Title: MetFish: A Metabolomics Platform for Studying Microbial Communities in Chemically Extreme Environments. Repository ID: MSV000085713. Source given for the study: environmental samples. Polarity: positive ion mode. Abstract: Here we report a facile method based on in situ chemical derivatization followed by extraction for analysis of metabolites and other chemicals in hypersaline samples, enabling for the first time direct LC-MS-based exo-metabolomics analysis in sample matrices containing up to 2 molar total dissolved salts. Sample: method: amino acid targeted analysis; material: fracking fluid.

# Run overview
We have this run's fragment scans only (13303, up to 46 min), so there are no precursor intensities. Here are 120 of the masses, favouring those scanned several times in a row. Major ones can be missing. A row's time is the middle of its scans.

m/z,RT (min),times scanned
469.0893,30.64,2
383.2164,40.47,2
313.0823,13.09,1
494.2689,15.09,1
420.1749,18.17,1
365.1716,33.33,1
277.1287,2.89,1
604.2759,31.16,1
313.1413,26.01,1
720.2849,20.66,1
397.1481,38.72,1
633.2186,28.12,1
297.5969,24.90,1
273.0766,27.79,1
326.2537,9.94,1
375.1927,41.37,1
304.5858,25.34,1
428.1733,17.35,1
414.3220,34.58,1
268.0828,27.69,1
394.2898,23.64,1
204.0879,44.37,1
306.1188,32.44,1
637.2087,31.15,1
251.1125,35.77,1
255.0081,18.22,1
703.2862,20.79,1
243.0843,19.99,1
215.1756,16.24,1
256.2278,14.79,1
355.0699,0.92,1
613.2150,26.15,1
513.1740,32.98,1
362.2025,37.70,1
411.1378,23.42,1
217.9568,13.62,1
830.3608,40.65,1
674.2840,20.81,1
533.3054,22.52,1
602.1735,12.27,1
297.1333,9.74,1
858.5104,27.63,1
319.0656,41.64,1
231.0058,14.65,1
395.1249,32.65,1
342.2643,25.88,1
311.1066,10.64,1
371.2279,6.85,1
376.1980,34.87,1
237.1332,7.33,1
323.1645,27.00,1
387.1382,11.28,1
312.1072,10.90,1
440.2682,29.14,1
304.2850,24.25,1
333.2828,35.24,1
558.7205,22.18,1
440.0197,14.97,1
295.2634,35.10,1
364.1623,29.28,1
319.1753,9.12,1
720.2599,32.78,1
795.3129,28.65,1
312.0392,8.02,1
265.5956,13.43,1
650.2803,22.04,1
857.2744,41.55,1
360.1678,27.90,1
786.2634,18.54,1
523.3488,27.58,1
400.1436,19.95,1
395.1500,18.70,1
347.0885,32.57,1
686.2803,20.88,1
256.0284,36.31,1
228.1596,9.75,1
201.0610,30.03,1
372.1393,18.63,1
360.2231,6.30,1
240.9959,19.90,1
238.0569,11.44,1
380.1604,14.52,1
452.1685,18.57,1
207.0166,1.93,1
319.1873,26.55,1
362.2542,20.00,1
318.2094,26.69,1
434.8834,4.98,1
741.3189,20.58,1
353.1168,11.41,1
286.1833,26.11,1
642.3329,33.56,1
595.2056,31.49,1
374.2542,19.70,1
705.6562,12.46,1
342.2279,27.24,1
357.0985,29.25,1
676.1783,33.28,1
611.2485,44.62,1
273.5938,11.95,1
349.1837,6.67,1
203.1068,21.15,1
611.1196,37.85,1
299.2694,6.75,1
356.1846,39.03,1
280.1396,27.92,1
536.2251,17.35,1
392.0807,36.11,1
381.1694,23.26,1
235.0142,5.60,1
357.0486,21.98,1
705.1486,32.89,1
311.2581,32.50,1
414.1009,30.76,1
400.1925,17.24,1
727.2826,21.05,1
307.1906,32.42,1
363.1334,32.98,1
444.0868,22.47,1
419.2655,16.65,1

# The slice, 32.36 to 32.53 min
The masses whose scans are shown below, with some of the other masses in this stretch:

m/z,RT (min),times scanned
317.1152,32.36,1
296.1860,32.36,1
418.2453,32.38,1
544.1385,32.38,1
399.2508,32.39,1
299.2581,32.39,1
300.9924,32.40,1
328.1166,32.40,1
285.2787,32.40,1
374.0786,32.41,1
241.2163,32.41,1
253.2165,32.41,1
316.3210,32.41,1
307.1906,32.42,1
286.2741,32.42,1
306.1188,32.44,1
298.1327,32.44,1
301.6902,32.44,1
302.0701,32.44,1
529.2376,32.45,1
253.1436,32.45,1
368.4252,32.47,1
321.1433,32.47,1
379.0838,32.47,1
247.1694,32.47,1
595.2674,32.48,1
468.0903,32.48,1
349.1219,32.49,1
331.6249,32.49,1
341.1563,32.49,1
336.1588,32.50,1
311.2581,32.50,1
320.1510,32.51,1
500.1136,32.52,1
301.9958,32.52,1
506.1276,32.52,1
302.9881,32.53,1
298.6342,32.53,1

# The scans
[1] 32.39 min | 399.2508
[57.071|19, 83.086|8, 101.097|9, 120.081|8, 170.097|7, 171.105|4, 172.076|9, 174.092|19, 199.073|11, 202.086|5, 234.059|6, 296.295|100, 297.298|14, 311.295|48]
Fragments with one fitting formula: 120.081 C8H10N+, 101.097 C6H13O+, 83.086 C6H11+, 57.071 C4H9+.

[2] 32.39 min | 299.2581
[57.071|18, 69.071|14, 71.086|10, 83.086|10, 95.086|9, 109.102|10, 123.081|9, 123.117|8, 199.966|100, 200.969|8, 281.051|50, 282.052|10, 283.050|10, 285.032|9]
Composition C18H35O3+; not identified further.

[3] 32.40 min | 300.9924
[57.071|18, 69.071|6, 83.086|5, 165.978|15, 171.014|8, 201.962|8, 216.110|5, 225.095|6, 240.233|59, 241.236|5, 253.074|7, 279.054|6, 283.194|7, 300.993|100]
Composition C14H9N2S3+; not identified further. A better scan would help confirm this.

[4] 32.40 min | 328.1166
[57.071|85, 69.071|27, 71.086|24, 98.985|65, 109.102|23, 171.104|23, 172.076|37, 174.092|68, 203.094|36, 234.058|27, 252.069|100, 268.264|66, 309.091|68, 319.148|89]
Fragments with one fitting formula: 109.102 C8H13+, 71.086 C5H11+, 69.071 C5H9+, 57.071 C4H9+.

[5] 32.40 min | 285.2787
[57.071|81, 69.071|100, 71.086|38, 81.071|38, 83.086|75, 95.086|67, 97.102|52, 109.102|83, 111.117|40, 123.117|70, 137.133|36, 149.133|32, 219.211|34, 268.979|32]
Likely formula C18H36O2 ([M+H]+, ion C18H37O2+). Confidence 1.00.
Fragment ions:
  219.211 = C16H27+
  149.133 = C11H17+
  137.133 = C10H17+
  123.117 = C9H15+
  111.117 = C8H15+
  109.102 = C8H13+
  97.102 = C7H13+
  95.086 = C7H11+
  83.086 = C6H11+
  81.071 = C6H9+
  71.086 = C5H11+
  69.071 = C5H9+
  57.071 = C4H9+

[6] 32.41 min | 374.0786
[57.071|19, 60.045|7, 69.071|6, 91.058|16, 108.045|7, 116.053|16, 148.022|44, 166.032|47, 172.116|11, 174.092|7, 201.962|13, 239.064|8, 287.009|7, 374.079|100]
Candidate ion formulas, none certain: C15H15F3N3O3S+ 0.86. Top candidate: [M+H]+ of C15H14F3N3O3S. Assuming C15H15F3N3O3S+: fragments: 239.064 C11H9F2N2O2+, 116.053 C5H10NS+, 108.045 C6H6NO+, 91.058 C4H11S+, 69.071 C5H9+, 60.045 C2H6NO+, 57.071 C4H9+.

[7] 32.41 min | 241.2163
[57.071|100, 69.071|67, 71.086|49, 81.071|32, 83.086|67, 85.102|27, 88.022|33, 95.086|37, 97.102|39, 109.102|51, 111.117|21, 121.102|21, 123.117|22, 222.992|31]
Composition C15H29O2+; not identified further. Confidence 1.00.
Fragment ions:
  123.117 = C9H15+
  121.102 = C9H13+
  111.117 = C8H15+
  109.102 = C8H13+
  97.102 = C7H13+
  95.086 = C7H11+
  85.102 = C6H13+
  83.086 = C6H11+
  81.071 = C6H9+
  71.086 = C5H11+
  69.071 = C5H9+
  57.071 = C4H9+

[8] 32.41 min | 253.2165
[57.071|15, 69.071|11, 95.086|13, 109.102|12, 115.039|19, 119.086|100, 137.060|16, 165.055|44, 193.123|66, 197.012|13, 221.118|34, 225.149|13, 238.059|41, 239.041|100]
Best ion formula, uncertain: C16H29O2+. Some main peaks are unassigned, so the spectrum may be mixed.

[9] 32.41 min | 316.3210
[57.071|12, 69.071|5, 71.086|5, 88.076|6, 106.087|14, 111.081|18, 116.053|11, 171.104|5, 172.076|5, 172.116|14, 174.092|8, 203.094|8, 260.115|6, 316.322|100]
Fragments with one fitting formula: 111.081 C7H11O+, 106.087 C4H12NO2+, 88.076 C4H10NO+, 71.086 C5H11+, 69.071 C5H9+, 57.071 C4H9+.

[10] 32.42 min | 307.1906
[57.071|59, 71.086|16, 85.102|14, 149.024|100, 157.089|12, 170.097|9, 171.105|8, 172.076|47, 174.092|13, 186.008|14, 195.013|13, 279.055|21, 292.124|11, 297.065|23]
Likely formula C18H26O4 ([M+H]+, ion C18H27O4+). Confidence 0.96.
Fragment ions:
  149.024 = C8H5O3+
  85.102 = C6H13+
  71.086 = C5H11+
  57.071 = C4H9+

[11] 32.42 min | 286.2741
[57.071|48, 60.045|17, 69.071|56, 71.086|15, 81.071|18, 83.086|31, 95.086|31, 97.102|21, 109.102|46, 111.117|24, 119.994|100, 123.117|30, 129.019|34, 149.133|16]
Likely formula C17H32O2 ([M+NH4]+, ion C17H36NO2+). Confidence 0.93.
Fragment ions:
  149.133 = C11H17+
  123.117 = C9H15+
  111.117 = C8H15+
  109.102 = C8H13+
  97.102 = C7H13+
  95.086 = C7H11+
  83.086 = C6H11+
  81.071 = C6H9+
  71.086 = C5H11+
  69.071 = C5H9+
  57.071 = C4H9+

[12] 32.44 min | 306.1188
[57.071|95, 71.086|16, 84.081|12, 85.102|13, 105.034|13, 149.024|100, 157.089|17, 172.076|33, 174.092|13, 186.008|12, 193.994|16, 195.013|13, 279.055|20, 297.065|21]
Candidate ion formulas, none certain: C12H20NO8+ 0.81. Assuming C12H20NO8+: fragments: 193.994 C4H4NO8+, 172.076 C11H10NO+, 149.024 C8H5O3+, 105.034 C7H5O+, 85.102 C6H13+, 71.086 C5H11+, 57.071 C4H9+.

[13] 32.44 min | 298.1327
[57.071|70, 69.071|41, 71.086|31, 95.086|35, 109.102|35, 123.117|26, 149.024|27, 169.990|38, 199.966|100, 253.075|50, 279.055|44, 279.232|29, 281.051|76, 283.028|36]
Precursor loses C2H7N to 253.075. Fragments with one fitting formula: 123.117 C9H15+, 109.102 C8H13+, 95.086 C7H11+, 71.086 C5H11+, 69.071 C5H9+, 57.071 C4H9+.

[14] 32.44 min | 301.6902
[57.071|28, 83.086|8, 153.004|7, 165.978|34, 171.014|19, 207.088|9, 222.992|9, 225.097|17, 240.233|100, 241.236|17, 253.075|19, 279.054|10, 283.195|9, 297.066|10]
Fragments with one fitting formula: 83.086 C6H11+, 57.071 C4H9+.

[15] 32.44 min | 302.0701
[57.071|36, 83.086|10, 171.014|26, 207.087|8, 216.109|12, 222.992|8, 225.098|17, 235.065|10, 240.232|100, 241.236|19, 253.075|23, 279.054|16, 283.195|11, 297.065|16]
Fragments with one fitting formula: 83.086 C6H11+, 57.071 C4H9+.

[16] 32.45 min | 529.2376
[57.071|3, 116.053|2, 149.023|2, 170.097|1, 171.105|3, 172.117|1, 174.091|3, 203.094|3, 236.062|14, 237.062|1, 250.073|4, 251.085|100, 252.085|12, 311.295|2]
Candidate ion formulas, none certain: C28H37N2O6S+ 0.27.

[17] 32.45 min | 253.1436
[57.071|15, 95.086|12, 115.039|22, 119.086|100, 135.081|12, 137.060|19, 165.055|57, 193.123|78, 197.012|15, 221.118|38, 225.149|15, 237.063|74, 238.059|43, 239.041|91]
Composition C14H21O4+; not identified further. Confidence 0.91.
Fragment ions:
  225.149 = C13H21O3+
  221.118 = C13H17O3+
  193.123 = C12H17O2+
  165.055 = C9H9O3+
  137.060 = C8H9O2+
  135.081 = C9H11O+
  119.086 = C9H11+
  115.039 = C5H7O3+
  95.086 = C7H11+
  57.071 = C4H9+

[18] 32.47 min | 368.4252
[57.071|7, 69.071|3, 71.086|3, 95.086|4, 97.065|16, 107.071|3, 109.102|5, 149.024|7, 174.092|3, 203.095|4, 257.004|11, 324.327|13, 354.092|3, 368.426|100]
Fragments with one fitting formula: 109.102 C8H13+, 107.071 C4H11O3+, 97.065 C6H9O+, 95.086 C7H11+, 71.086 C5H11+, 69.071 C5H9+, 57.071 C4H9+.

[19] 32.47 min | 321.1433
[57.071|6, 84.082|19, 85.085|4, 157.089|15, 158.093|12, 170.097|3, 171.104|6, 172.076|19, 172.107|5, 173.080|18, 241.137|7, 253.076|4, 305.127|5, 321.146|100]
Fragments with one fitting formula: 158.093 C6H12N3O2+, 84.082 C5H10N+, 57.071 C4H9+.

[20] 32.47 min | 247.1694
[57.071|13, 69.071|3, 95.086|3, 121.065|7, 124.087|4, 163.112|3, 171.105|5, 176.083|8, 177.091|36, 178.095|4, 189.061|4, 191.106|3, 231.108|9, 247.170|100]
Composition C16H23O2+; not identified further. Confidence 0.98.
Fragment ions:
  247.170 = precursor
  177.091 = C11H13O2+
  176.083 = C11H12O2+•
  163.112 = C11H15O+
  121.065 = C8H9O+
  95.086 = C7H11+
  69.071 = C5H9+
  57.071 = C4H9+

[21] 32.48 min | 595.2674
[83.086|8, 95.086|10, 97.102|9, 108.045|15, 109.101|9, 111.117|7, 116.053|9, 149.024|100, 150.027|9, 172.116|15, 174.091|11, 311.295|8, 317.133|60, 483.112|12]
Fragments with one fitting formula: 111.117 C8H15+, 109.101 C8H13+, 108.045 C6H6NO+, 97.102 C7H13+, 95.086 C7H11+, 83.086 C6H11+.

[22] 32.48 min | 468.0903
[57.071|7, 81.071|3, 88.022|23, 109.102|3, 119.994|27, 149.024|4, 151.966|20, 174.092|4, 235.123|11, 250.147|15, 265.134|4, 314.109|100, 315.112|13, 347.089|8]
Candidate ion formulas, none certain: C19H22N3O7S2+ 0.59. Top candidate: [M+H]+ of C19H21N3O7S2. Assuming C19H22N3O7S2+: assigned product ions: 235.123 C16H15N2+, 151.966 C2H2NO5S+, 88.022 C3H6NS+, 57.071 C4H9+.

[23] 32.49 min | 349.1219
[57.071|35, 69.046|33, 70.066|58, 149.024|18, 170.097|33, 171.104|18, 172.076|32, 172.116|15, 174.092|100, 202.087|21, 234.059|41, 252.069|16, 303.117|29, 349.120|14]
Tentatively CN(C)c1cccc2c(S(=O)(=O)N3CCCC3C(=O)O)cccc12 (C17H20N2O4S, [M+H]+). Confidence 0.55.
Chance of each structure for C17H20N2O4S [M+H]+:
  CN(C)c1cccc2c(S(=O)(=O)N3CCCC3C(=O)O)cccc12 0.55
  not listed 0.45
Fragment ions:
  349.120 = precursor
  303.117 = C16H19N2O2S+
  234.059 = C12H12NO2S+
  202.087 = C12H12NO2+
  172.076 = C11H10NO+
  149.024 = C8H5O3+
  70.066 = C4H8N+
  69.046 = C3H5N2+
  57.071 = C4H9+

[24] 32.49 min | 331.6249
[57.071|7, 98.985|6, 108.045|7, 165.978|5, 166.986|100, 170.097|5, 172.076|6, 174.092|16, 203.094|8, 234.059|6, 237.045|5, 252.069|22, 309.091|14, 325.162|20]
Fragments with one fitting formula: 108.045 C6H6NO+, 57.071 C4H9+.

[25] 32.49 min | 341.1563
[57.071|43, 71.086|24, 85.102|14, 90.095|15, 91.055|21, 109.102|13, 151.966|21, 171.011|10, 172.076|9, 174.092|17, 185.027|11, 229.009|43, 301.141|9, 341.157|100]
Best ion formula, uncertain: C15H26NaO7+. The call may need more than this one scan.

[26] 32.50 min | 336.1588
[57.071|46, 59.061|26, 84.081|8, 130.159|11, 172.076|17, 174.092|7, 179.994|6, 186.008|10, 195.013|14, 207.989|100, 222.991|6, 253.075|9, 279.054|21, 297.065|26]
Fragments with one fitting formula: 130.159 C8H20N+, 84.081 C5H10N+, 59.061 C2H7N2+, 57.071 C4H9+.

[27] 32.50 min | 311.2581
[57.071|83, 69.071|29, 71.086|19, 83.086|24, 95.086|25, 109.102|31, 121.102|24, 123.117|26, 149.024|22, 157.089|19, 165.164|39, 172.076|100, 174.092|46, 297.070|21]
Composition C19H35O3+; not identified further. Confidence 0.97.
Fragment ions:
  165.164 = C12H21+
  123.117 = C9H15+
  121.102 = C9H13+
  109.102 = C8H13+
  95.086 = C7H11+
  83.086 = C6H11+
  71.086 = C5H11+
  69.071 = C5H9+
  57.071 = C4H9+

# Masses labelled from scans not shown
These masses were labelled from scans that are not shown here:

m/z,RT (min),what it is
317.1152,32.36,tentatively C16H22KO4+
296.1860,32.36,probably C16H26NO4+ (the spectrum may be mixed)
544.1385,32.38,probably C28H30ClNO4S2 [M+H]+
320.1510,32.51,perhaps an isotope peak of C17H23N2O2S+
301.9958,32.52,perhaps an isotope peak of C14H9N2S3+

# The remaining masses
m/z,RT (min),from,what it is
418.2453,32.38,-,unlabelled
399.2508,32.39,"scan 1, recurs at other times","unlabelled (perhaps background, or a peak's tail)"
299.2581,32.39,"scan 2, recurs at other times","probably C18H35O3+ (perhaps background, or a peak's tail)"
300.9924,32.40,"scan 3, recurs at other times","probably C14H9N2S3+ (perhaps background, or a peak's tail)"
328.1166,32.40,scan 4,unlabelled
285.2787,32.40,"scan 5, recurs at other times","probably C18H36O2 [M+H]+ (perhaps background, or a peak's tail)"
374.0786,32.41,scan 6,unlabelled
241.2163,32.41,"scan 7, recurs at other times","C15H29O2+ (perhaps background, or a peak's tail)"
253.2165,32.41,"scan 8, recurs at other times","tentatively C16H29O2+ (the spectrum may be mixed) (perhaps background, or a peak's tail)"
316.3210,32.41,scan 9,unlabelled
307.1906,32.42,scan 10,probably C18H26O4 [M+H]+
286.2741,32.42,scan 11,probably C17H32O2 [M+NH4]+
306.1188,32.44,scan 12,unlabelled
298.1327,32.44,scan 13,unlabelled
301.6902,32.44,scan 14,unlabelled
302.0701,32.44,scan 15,unlabelled
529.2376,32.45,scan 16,unlabelled
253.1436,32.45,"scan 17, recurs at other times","C14H21O4+ (perhaps background, or a peak's tail)"
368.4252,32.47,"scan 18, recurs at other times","unlabelled (perhaps background, or a peak's tail)"
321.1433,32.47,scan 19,unlabelled
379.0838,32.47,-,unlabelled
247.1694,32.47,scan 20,C16H23O2+
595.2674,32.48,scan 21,unlabelled
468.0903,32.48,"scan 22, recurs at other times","unlabelled (perhaps background, or a peak's tail)"
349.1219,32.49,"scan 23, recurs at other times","tentatively CN(C)c1cccc2c(S(=O)(=O)N3CCCC3C(=O)O)cccc12, C17H20N2O4S [M+H]+ (perhaps background, or a peak's tail)"
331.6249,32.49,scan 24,unlabelled
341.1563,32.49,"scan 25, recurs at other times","tentatively C15H26NaO7+ (perhaps background, or a peak's tail)"
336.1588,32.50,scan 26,unlabelled
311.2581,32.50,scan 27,C19H35O3+
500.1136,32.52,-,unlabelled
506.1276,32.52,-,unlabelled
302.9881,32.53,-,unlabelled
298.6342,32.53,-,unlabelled